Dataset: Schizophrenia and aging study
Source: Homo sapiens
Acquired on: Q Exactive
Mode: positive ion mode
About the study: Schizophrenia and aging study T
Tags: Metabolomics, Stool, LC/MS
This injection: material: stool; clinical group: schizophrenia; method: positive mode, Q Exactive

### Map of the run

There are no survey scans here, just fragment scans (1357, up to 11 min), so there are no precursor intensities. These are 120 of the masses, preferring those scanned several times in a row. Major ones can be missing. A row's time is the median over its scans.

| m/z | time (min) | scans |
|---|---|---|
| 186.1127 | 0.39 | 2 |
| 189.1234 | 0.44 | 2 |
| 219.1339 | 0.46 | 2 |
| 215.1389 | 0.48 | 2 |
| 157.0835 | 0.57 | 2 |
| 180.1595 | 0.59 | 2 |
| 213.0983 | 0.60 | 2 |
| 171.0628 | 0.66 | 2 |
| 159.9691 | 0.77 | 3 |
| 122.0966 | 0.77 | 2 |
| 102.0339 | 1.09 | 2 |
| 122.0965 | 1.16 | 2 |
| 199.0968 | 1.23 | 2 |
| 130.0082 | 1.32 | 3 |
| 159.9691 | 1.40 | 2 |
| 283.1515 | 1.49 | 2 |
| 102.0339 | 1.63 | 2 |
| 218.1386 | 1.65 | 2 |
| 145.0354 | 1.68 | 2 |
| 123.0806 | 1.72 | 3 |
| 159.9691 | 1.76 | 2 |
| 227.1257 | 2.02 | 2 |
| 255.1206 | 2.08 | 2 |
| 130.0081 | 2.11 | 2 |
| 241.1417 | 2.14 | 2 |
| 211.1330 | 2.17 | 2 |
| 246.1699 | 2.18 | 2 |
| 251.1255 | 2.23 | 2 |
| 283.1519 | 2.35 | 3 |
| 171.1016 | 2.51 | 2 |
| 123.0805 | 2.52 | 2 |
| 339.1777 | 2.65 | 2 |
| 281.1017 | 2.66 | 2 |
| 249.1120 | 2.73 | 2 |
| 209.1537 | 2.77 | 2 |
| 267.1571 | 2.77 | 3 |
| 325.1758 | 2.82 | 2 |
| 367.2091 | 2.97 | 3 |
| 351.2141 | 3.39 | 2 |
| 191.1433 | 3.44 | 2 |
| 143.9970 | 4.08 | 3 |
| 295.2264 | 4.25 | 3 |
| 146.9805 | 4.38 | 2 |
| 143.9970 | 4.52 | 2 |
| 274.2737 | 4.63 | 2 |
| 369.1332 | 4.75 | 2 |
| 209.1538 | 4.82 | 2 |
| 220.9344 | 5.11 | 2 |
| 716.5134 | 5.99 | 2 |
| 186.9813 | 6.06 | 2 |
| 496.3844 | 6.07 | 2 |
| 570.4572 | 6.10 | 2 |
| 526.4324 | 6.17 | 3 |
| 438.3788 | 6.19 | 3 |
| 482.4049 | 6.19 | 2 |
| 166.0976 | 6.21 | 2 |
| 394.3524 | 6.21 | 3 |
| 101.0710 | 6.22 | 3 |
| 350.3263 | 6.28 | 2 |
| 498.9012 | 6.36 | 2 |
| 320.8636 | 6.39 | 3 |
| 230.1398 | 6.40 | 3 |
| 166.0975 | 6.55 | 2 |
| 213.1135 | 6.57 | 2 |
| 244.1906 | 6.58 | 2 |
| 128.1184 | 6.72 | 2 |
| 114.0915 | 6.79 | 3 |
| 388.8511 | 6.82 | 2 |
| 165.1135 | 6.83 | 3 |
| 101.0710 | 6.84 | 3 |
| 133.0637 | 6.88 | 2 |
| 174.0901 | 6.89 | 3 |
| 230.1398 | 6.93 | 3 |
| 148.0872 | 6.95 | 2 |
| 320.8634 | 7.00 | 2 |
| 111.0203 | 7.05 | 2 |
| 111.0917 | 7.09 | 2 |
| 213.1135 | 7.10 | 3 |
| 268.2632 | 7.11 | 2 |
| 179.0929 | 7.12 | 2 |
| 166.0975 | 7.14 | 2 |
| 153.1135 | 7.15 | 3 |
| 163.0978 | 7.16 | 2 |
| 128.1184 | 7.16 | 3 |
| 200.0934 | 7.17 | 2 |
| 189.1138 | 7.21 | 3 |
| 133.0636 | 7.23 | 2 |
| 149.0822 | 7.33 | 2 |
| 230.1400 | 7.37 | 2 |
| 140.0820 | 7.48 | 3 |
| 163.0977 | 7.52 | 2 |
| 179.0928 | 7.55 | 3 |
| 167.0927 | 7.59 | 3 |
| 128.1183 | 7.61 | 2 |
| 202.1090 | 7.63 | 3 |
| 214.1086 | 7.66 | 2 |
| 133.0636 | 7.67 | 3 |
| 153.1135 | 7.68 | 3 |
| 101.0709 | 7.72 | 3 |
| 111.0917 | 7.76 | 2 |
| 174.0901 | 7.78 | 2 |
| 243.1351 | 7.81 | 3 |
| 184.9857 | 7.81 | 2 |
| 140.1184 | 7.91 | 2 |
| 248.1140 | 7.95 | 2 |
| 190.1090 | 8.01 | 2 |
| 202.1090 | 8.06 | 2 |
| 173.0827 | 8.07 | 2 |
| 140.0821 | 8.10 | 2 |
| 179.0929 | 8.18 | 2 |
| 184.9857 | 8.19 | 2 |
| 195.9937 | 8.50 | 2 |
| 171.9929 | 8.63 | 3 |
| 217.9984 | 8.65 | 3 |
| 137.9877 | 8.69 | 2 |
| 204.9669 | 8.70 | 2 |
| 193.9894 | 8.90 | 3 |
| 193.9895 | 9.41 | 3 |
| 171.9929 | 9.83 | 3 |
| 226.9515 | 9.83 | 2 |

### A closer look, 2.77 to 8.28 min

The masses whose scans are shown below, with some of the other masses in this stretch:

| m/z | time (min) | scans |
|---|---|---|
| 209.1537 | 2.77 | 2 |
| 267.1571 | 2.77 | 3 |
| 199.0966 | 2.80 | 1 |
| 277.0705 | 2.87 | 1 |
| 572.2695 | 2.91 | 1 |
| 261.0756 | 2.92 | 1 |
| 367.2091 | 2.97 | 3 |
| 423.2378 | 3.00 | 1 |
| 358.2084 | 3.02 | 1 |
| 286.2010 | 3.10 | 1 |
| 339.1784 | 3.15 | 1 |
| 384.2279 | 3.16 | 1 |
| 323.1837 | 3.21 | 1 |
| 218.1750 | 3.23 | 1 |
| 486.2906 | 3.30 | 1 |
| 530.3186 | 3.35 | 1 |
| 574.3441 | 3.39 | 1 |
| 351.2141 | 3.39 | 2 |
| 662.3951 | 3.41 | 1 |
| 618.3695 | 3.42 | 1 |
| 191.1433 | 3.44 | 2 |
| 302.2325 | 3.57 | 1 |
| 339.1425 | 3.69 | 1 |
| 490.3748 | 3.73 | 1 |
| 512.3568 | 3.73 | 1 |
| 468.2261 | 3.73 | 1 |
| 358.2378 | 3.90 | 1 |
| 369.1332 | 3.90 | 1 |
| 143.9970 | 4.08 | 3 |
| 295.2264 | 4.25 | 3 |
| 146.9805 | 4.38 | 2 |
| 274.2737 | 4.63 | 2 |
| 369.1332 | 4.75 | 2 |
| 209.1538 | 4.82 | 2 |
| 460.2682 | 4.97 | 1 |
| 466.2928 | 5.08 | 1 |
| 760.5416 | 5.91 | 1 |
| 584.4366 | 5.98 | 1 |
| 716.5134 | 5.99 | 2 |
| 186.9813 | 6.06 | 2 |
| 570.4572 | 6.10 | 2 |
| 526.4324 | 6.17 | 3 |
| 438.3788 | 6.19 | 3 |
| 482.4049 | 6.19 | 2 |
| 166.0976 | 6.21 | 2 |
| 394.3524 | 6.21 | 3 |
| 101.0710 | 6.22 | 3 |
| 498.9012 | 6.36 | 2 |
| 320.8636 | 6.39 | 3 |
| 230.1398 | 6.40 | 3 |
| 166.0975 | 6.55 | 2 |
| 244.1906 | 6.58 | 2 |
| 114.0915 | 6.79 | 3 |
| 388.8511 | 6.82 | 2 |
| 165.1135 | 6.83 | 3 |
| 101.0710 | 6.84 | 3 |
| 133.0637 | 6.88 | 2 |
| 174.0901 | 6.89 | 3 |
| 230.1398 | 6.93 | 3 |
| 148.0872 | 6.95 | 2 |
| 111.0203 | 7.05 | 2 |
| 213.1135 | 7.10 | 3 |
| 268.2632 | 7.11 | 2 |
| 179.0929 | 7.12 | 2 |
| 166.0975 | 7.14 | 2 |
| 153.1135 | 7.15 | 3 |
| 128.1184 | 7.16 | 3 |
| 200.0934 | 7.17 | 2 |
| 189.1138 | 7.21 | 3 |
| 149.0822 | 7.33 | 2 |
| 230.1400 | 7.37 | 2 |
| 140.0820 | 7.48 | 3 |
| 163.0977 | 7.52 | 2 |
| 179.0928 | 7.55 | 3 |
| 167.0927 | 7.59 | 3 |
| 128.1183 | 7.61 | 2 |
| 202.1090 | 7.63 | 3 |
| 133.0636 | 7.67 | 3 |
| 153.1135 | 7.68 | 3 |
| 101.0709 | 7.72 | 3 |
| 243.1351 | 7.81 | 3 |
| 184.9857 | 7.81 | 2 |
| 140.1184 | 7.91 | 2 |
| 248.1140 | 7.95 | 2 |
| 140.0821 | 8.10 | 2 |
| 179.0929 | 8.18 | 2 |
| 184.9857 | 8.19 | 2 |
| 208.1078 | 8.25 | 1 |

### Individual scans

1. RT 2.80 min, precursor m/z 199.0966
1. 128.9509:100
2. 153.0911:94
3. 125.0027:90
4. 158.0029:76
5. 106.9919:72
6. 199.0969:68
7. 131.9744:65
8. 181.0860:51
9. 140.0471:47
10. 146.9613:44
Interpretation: C10H15O4+; most likely C10H14O4 as [M+H]+. No structure assigned. Some main peaks are unassigned, so the spectrum may be mixed.

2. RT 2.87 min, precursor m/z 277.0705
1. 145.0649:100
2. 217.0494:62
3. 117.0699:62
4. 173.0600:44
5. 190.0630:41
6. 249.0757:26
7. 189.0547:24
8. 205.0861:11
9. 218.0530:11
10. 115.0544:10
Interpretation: C14H13O6+; most likely C14H12O6 as [M+H]+. No structure assigned.
Peaks:
- 249.0757: C13H13O5+ (loss of CO)
- 217.0494: C12H9O4+ (loss of C2H4O2)
- 205.0861: C12H13O3+ (loss of C2O3)
- 190.0630: C11H10O3+•
- 189.0547: C11H9O3+ (loss of C3H4O3)
- 173.0600: C11H9O2+
- 145.0649: C10H9O+
- 117.0699: C9H9+
- 115.0544: C9H7+

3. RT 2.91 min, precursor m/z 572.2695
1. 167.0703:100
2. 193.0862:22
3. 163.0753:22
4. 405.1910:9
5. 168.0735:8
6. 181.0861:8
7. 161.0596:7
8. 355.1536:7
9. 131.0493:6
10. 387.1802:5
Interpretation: Tentatively Ssioriside, COc1cc(CC(CO)C(COC2OCC(O)C(O)C2O)Cc2cc(OC)c(O)c(OC)c2)cc(OC)c1O or a related isomer (C27H38O12, [M+NH4]+).
Peaks:
- 405.1910: C22H29O7+
- 193.0862: C11H13O3+
- 181.0861: C10H13O3+
- 167.0703: C9H11O3+
- 163.0753: C10H11O2+
- 161.0596: C10H9O2+
- 131.0493: C9H7O+

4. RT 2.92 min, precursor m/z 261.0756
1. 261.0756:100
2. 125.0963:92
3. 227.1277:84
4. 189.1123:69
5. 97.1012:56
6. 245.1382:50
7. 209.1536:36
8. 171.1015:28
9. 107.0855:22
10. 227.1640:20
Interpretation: Ion formula probably C14H13O5+. This scan alone may not settle the call.

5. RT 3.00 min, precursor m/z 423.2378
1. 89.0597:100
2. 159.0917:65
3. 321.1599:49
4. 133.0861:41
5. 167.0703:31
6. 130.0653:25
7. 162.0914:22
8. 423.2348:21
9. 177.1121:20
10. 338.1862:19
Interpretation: Small ions: 159.0917 C10H11N2+, 133.0861 C6H13O3+, 130.0653 C9H8N+, 89.0597 C4H9O2+. Formula: undetermined. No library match.

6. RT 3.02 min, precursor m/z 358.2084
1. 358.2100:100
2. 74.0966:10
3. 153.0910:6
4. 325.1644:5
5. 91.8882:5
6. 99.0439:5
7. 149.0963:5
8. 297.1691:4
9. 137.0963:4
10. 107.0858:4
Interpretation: Small ions: 149.0963 C10H13O+, 137.0963 C9H13O+, 107.0858 C8H11+, 99.0439 C5H7O2+, 74.0966 C4H12N+. Formula: undetermined. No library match.

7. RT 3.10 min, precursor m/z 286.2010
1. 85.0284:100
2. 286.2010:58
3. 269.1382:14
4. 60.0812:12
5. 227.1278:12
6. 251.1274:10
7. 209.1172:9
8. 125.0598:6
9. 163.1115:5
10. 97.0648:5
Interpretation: CAR 8:1, C15H27NO4, [M+H]+; acylcarnitine by its class-specific fragments. The chain is known only by its carbons and double bonds.
Peaks:
- 286.2010: C15H28NO4+ (precursor)
- 227.1278: C12H19O4+ (loss of C3H9N)
- 209.1172: C12H17O3+
- 125.0598: C7H9O2+
- 97.0648: C6H9O+
- 85.0284: C4H5O2+
- 60.0812: C3H10N+

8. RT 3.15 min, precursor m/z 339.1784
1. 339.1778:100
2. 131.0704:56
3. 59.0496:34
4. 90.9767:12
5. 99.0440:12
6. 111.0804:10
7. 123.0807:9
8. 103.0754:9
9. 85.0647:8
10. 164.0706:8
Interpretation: Ion formula probably C16H28NaO6+. Another ion of the same compound would help confirm this.
Peaks:
- 339.1778: C16H28NaO6+ (precursor)
- 131.0704: C6H11O3+
- 123.0807: C8H11O+
- 111.0804: C7H11O+
- 103.0754: C5H11O2+
- 99.0440: C5H7O2+
- 85.0647: C5H9O+
- 59.0496: C3H7O+

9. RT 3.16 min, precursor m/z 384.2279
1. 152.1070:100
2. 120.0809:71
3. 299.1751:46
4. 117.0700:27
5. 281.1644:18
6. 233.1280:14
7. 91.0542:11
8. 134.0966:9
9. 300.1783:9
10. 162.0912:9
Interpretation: C22H30N3O3+; most likely C22H29N3O3 as [M+H]+. No structure assigned.
Candidates for C22H29N3O3 [M+H]+, with the chance of each:
- NCCCC(=O)NC(Cc1ccccc1)C(=O)NC(CO)Cc1ccccc1 (in silico), p=0.13
- not listed, p=0.87
Peaks:
- 299.1751: C18H23N2O2+ (loss of C4H7NO)
- 281.1644: C18H21N2O+
- 233.1280: C13H17N2O2+
- 162.0912: C10H12NO+
- 152.1070: C9H14NO+
- 134.0966: C9H12N+
- 120.0809: C8H10N+
- 117.0700: C9H9+
- 91.0542: C7H7+

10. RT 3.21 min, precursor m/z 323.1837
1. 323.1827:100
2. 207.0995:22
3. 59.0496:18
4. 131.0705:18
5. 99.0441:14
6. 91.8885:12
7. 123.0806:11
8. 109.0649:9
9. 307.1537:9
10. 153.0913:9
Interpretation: Small ions: 153.0913 C9H13O2+, 131.0705 C6H11O3+, 123.0806 C8H11O+, 109.0649 C7H9O+, 99.0441 C5H7O2+, 59.0496 C3H7O+. Formula: undetermined. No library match.

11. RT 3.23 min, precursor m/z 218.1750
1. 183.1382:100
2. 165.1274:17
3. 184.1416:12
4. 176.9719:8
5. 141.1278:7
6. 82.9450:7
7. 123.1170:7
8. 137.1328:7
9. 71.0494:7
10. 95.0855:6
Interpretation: The ion is C11H24NO3+.
Peaks:
- 183.1382: C11H19O2+ (loss of H2O + NH3)
- 165.1274: C11H17O+ (loss of 2 H2O + NH3)
- 141.1278: C9H17O+ (loss of C2H7NO2)
- 137.1328: C10H17+
- 123.1170: C9H15+
- 95.0855: C7H11+
- 71.0494: C4H7O+

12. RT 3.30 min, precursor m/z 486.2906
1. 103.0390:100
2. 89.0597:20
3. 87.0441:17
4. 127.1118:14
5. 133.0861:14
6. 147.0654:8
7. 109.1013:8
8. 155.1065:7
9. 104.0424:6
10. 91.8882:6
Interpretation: C21H44NO11+; most likely C21H40O11 as [M+NH4]+. No structure assigned.
Candidates for C21H40O11 [M+NH4]+, with the chance of each:
- C=CCOCCOCCOCCOCCOCCOCCOCCOCCOCC(=O)O, p=0.31
- CC(C)(C)OC(=O)CCOCCOCCOCCOCCOCCOCCOCC(=O)O, p=0.05
- not listed, p=0.64
Peaks:
- 155.1065: C9H15O2+
- 147.0654: C6H11O4+
- 133.0861: C6H13O3+
- 127.1118: C8H15O+
- 109.1013: C8H13+
- 103.0390: C4H7O3+
- 89.0597: C4H9O2+
- 87.0441: C4H7O2+

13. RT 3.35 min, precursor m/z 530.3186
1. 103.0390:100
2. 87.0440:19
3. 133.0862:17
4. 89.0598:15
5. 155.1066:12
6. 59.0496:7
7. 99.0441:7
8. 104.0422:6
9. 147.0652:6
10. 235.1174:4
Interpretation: C23H48NO12+; most likely C23H44O12 as [M+NH4]+. No structure assigned.
Peaks:
- 155.1066: C9H15O2+
- 147.0652: C6H11O4+
- 133.0862: C6H13O3+
- 103.0390: C4H7O3+
- 99.0441: C5H7O2+
- 89.0598: C4H9O2+
- 87.0440: C4H7O2+
- 59.0496: C3H7O+

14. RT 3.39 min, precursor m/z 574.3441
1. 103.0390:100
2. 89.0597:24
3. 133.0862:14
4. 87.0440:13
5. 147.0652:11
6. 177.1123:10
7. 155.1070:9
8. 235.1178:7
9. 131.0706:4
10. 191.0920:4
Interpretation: C25H52NO13+; most likely C25H48O13 as [M+NH4]+. No structure assigned. Class: Carboxylic acids and derivatives.
Peaks:
- 235.1178: C10H19O6+
- 191.0920: C8H15O5+
- 177.1123: C8H17O4+
- 155.1070: C9H15O2+
- 147.0652: C6H11O4+
- 133.0862: C6H13O3+
- 131.0706: C6H11O3+
- 103.0390: C4H7O3+
- 89.0597: C4H9O2+
- 87.0440: C4H7O2+

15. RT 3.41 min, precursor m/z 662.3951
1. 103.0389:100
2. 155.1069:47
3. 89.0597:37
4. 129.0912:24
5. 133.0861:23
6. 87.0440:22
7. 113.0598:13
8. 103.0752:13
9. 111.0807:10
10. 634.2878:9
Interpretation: Formula candidates: C29H60NO15+ 0.73. The first would be C29H56O15 as [M+NH4]+. Assuming C29H60NO15+: assigned product ions: 155.1069 C9H15O2+, 133.0861 C6H13O3+, 129.0912 C7H13O2+, 113.0598 C6H9O2+, 111.0807 C7H11O+, 103.0752 C5H11O2+, 103.0389 C4H7O3+, 89.0597 C4H9O2+, 87.0440 C4H7O2+. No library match.

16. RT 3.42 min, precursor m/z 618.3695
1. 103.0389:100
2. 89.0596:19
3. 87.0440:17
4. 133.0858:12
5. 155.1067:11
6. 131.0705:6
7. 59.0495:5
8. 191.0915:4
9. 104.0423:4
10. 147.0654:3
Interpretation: C27H56NO14+; most likely C27H52O14 as [M+NH4]+. No structure assigned.
Peaks:
- 155.1067: C9H15O2+
- 133.0858: C6H13O3+
- 131.0705: C6H11O3+
- 103.0389: C4H7O3+
- 89.0596: C4H9O2+
- 87.0440: C4H7O2+
- 59.0495: C3H7O+

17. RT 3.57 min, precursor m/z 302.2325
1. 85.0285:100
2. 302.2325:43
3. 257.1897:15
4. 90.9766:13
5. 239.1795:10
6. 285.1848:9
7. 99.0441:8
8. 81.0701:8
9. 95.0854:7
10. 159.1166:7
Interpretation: Ion formula probably C16H32NO4+.
Peaks:
- 302.2325: C16H32NO4+ (precursor)
- 159.1166: C12H15+
- 99.0441: C5H7O2+
- 95.0854: C7H11+
- 85.0285: C4H5O2+
- 81.0701: C6H9+

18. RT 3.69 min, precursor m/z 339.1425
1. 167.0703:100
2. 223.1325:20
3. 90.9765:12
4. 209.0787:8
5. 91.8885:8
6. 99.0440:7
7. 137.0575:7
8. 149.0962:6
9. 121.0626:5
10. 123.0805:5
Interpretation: Small ions: 149.0962 C10H13O+, 99.0440 C5H7O2+. Formula: undetermined. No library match.

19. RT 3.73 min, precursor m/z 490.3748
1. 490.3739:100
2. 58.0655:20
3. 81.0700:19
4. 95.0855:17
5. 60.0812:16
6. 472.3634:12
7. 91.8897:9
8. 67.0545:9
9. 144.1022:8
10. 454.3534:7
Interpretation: Ion formula probably C26H52NO7+.
Peaks:
- 490.3739: C26H52NO7+ (precursor)
- 472.3634: C26H50NO6+ (loss of H2O)
- 454.3534: C26H48NO5+ (loss of 2 H2O)
- 144.1022: C7H14NO2+
- 95.0855: C7H11+
- 81.0700: C6H9+
- 67.0545: C5H7+
- 60.0812: C3H10N+
- 58.0655: C3H8N+

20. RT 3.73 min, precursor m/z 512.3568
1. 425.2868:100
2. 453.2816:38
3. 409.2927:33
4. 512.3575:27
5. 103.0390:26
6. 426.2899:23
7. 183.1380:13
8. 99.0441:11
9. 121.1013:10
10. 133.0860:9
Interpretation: Small ions: 133.0860 C6H13O3+, 121.1013 C9H13+, 103.0390 C4H7O3+, 99.0441 C5H7O2+. Formula: undetermined. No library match.

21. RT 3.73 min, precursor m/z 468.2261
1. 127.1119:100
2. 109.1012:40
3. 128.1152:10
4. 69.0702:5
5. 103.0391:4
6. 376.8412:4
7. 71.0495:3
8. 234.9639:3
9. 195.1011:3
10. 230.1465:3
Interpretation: Small ions: 127.1119 C8H15O+, 109.1012 C8H13+. Formula: undetermined. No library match.

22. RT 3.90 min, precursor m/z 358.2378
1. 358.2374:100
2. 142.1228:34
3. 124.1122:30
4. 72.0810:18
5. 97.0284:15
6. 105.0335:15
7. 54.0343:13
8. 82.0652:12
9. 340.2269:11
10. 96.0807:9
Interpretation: Neutral formula C22H31NO3 ([M+H]+); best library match oxybutynin, SMILES CCN(CC)CC#CCOC(=O)C(O)(c1ccccc1)C1CCCCC1.
Peaks:
- 358.2374: C22H32NO3+ (precursor)
- 340.2269: C22H30NO2+ (loss of H2O)
- 142.1228: C8H16NO+ from *OCC#CCN(CC)CC
- 124.1122: C8H14N+ from *CC#CCN(CC)CC
- 105.0335: C7H5O+
- 97.0284: C5H5O2+
- 96.0807: C6H10N+
- 82.0652: C5H8N+
- 72.0810: C4H10N+ from *N(CC)CC
- 54.0343: C3H4N+

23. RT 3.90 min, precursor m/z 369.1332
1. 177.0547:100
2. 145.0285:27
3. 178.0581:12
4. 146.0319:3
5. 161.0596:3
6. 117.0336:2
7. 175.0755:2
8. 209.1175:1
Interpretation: [M+H]+ of C21H20O6: curcumin, COc1cc(C=CC(=O)CC(=O)C=Cc2ccc(O)c(OC)c2)ccc1O, or an isomer much like it.
Candidates for C21H20O6 [M+H]+, with the chance of each:
- curcumin, COc1cc(C=CC(=O)CC(=O)C=Cc2ccc(O)c(OC)c2)ccc1O, p=0.43
- COc1ccc(C=CC(=O)CC(=O)C=Cc2cccc(O)c2OC)cc1O, p=0.03
- not listed, p=0.54
Peaks:
- 177.0547: C10H9O3+
- 145.0285: C9H5O2+

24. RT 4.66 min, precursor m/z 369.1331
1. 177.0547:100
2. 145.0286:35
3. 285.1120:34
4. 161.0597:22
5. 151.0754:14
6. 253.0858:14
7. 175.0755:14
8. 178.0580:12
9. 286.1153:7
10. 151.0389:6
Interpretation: [M+H]+ of C21H20O6, probably curcumin, COc1cc(C=CC(=O)CC(=O)C=Cc2ccc(O)c(OC)c2)ccc1O.
Candidates for C21H20O6 [M+H]+, with the chance of each:
- curcumin, COc1cc(C=CC(=O)CC(=O)C=Cc2ccc(O)c(OC)c2)ccc1O, p=0.73
- not listed, p=0.27
Peaks:
- 285.1120: C17H17O4+ (loss of C4H4O2)
- 253.0858: C16H13O3+
- 177.0547: C10H9O3+ feruloyl acylium
- 175.0755: C11H11O2+
- 161.0597: C10H9O2+
- 151.0754: C9H11O2+ from *C=Cc1ccc(O)c(OC)c1
- 151.0389: C8H7O3+
- 145.0286: C9H5O2+

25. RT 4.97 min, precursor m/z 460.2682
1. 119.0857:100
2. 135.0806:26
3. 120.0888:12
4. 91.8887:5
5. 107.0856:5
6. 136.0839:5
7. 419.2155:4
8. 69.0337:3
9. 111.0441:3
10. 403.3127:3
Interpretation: Small ions: 135.0806 C9H11O+, 119.0857 C9H11+. Formula: undetermined. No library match.

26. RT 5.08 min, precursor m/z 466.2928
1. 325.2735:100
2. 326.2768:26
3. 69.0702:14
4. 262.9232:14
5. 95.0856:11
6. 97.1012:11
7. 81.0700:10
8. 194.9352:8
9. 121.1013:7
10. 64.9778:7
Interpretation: [M+H]+ of LPE 17:1, C22H44NO7P (rule-based lipid annotation).
Peaks:
- 325.2735: C20H37O3+
- 121.1013: C9H13+
- 97.1012: C7H13+
- 95.0856: C7H11+
- 81.0700: C6H9+
- 69.0702: C5H9+

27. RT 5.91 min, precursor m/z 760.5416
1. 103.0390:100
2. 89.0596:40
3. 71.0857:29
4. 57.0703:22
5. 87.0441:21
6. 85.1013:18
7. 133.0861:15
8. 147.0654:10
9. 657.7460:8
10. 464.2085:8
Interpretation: Tentatively CCCCCCCCCCCCCOCCOCCOCCOCCOCCOCCOCCOCCOCCOCCOCCOCC(=O)O or a related isomer (C37H74O14, [M+NH4]+).
Peaks:
- 147.0654: C6H11O4+
- 133.0861: C6H13O3+
- 103.0390: C4H7O3+
- 89.0596: C4H9O2+
- 87.0441: C4H7O2+
- 85.1013: C6H13+
- 71.0857: C5H11+
- 57.0703: C4H9+

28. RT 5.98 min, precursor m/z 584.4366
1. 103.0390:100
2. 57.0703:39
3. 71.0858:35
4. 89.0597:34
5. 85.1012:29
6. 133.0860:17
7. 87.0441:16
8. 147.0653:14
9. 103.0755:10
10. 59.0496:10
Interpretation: C29H62NO10+; most likely C29H58O10 as [M+NH4]+. No structure assigned. Class: Carboxylic acids and derivatives.
Candidates for C29H58O10 [M+NH4]+, with the chance of each:
- CCCCCCCCCCCCCOCCOCCOCCOCCOCCOCCOCCOCC(=O)O, p=0.50
- not listed, p=0.50
Peaks:
- 147.0653: C6H11O4+
- 133.0860: C6H13O3+
- 103.0755: C5H11O2+
- 103.0390: C4H7O3+
- 89.0597: C4H9O2+
- 87.0441: C4H7O2+
- 85.1012: C6H13+
- 71.0858: C5H11+
- 59.0496: C3H7O+
- 57.0703: C4H9+

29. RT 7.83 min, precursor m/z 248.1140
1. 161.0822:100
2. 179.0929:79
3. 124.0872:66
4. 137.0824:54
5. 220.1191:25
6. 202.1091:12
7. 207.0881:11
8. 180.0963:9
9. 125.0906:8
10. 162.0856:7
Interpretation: Ion formula probably C11H14N5O2+.
Peaks:
- 220.1191: C10H14N5O+ (loss of CO)
- 207.0881: C9H11N4O2+ (loss of C2H3N)
- 202.1091: C10H12N5+ (loss of CH2O2)
- 179.0929: C8H11N4O+ (loss of C3H3NO)
- 161.0822: C8H9N4+ (loss of C3H5NO2)
- 137.0824: C6H9N4+
- 124.0872: C6H10N3+

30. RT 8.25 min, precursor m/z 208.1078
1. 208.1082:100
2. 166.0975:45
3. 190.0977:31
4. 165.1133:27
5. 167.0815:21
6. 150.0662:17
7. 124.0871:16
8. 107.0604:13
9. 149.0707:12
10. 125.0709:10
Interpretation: The ion is C10H14N3O2+.
Peaks:
- 208.1082: C10H14N3O2+ (precursor)
- 190.0977: C10H12N3O+ (loss of H2O)
- 167.0815: C8H11N2O2+ (loss of C2H3N)
- 166.0975: C8H12N3O+ (loss of C2H2O)
- 150.0662: C7H8N3O+ (loss of C3H6O)
- 149.0707: C8H9N2O+ (loss of C2H5NO)
- 125.0709: C6H9N2O+ (loss of C4H5NO)
- 124.0871: C6H10N3+ (loss of C4H4O2)
- 107.0604: C6H7N2+

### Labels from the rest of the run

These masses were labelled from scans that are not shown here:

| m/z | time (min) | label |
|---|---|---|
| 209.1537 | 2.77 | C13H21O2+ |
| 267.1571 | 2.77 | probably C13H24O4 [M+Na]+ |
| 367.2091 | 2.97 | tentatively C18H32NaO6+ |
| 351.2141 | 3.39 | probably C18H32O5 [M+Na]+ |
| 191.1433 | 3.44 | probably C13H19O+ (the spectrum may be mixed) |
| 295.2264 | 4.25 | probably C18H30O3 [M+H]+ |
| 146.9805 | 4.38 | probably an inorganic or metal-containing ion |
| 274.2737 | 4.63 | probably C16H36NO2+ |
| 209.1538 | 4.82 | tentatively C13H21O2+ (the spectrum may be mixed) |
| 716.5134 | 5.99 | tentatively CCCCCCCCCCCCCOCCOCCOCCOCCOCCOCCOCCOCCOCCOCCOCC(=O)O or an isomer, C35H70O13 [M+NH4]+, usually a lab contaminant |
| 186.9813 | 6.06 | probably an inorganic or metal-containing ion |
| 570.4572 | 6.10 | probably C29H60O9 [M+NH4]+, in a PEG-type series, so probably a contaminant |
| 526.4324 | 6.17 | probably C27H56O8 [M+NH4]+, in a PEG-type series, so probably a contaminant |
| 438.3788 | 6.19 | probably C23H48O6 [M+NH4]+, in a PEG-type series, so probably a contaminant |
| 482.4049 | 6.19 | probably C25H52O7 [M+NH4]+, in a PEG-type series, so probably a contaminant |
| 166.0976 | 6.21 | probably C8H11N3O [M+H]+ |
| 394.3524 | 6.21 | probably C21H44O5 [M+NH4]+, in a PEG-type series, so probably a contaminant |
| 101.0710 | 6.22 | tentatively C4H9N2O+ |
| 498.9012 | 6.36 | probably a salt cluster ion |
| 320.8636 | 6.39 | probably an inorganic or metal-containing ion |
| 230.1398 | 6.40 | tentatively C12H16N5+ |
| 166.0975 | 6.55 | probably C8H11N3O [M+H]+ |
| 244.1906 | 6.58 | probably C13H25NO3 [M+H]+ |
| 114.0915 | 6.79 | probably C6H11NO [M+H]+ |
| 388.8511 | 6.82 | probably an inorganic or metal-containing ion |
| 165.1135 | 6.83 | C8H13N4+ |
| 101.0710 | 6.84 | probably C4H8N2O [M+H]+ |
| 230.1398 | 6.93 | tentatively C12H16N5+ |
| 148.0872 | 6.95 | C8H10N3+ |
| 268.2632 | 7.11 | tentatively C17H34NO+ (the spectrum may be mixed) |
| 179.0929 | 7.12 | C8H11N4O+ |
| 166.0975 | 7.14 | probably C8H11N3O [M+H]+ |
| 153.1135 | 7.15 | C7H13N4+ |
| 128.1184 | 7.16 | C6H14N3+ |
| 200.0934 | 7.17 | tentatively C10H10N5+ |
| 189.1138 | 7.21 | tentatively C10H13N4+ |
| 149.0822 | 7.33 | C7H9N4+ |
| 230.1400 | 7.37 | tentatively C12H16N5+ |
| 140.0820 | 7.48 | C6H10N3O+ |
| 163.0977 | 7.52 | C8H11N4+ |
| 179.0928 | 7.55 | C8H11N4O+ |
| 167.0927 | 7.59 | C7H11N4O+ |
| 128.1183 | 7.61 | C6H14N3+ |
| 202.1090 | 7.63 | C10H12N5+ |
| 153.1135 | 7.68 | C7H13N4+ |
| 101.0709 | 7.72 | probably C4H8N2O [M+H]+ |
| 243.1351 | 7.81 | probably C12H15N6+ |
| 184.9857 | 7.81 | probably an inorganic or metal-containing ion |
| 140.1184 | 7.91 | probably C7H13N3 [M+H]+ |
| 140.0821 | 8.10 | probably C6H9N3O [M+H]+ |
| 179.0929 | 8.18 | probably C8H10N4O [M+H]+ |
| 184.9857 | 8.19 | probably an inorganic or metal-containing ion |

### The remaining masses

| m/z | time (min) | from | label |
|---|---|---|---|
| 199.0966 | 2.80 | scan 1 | probably C10H14O4 [M+H]+ (the spectrum may be mixed) |
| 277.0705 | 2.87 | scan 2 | probably C14H12O6 [M+H]+ |
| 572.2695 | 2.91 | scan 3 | tentatively Ssioriside or an isomer, C27H38O12 [M+NH4]+ |
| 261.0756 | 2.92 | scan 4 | tentatively C14H13O5+ |
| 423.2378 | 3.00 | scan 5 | unassigned |
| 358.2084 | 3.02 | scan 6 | unassigned |
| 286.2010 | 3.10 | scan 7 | CAR 8:1, C15H27NO4 [M+H]+ |
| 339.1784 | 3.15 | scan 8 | tentatively C16H28NaO6+ |
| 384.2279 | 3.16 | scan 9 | probably C22H29N3O3 [M+H]+ |
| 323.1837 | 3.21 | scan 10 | unassigned |
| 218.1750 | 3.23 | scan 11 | C11H24NO3+ |
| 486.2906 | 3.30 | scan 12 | probably C21H40O11 [M+NH4]+, in a PEG-type series, so probably a contaminant |
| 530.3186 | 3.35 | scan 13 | probably C23H44O12 [M+NH4]+, in a PEG-type series, so probably a contaminant |
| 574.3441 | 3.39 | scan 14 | probably C25H48O13 [M+NH4]+, in a PEG-type series, so probably a contaminant |
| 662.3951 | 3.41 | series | likely an ethoxylated polymer, in a series 44.026 Da apart in neutral mass |
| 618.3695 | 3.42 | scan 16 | probably C27H52O14 [M+NH4]+, in a PEG-type series, so probably a contaminant |
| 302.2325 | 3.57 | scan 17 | tentatively C16H32NO4+ |
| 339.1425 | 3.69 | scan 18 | unassigned |
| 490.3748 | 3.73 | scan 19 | tentatively C26H52NO7+ |
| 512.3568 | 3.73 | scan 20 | unassigned |
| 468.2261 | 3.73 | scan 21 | unassigned |
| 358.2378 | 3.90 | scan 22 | putatively oxybutynin, C22H31NO3 [M+H]+ |
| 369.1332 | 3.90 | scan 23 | curcumin or an isomer, C21H20O6 [M+H]+ |
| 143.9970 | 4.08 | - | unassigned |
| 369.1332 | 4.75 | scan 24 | likely curcumin, C21H20O6 [M+H]+ |
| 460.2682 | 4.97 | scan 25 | unassigned |
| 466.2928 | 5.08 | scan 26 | LPE 17:1, C22H44NO7P [M+H]+ |
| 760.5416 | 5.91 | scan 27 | tentatively CCCCCCCCCCCCCOCCOCCOCCOCCOCCOCCOCCOCCOCCOCCOCCOCC(=O)O or an isomer, C37H74O14 [M+NH4]+, usually a lab contaminant |
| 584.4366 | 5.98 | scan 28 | probably C29H58O10 [M+NH4]+ |
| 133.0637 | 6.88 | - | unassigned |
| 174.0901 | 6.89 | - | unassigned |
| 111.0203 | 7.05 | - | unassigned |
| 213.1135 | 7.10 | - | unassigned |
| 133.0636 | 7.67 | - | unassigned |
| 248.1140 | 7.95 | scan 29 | tentatively C11H14N5O2+ |
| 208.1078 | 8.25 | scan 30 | C10H14N3O2+ |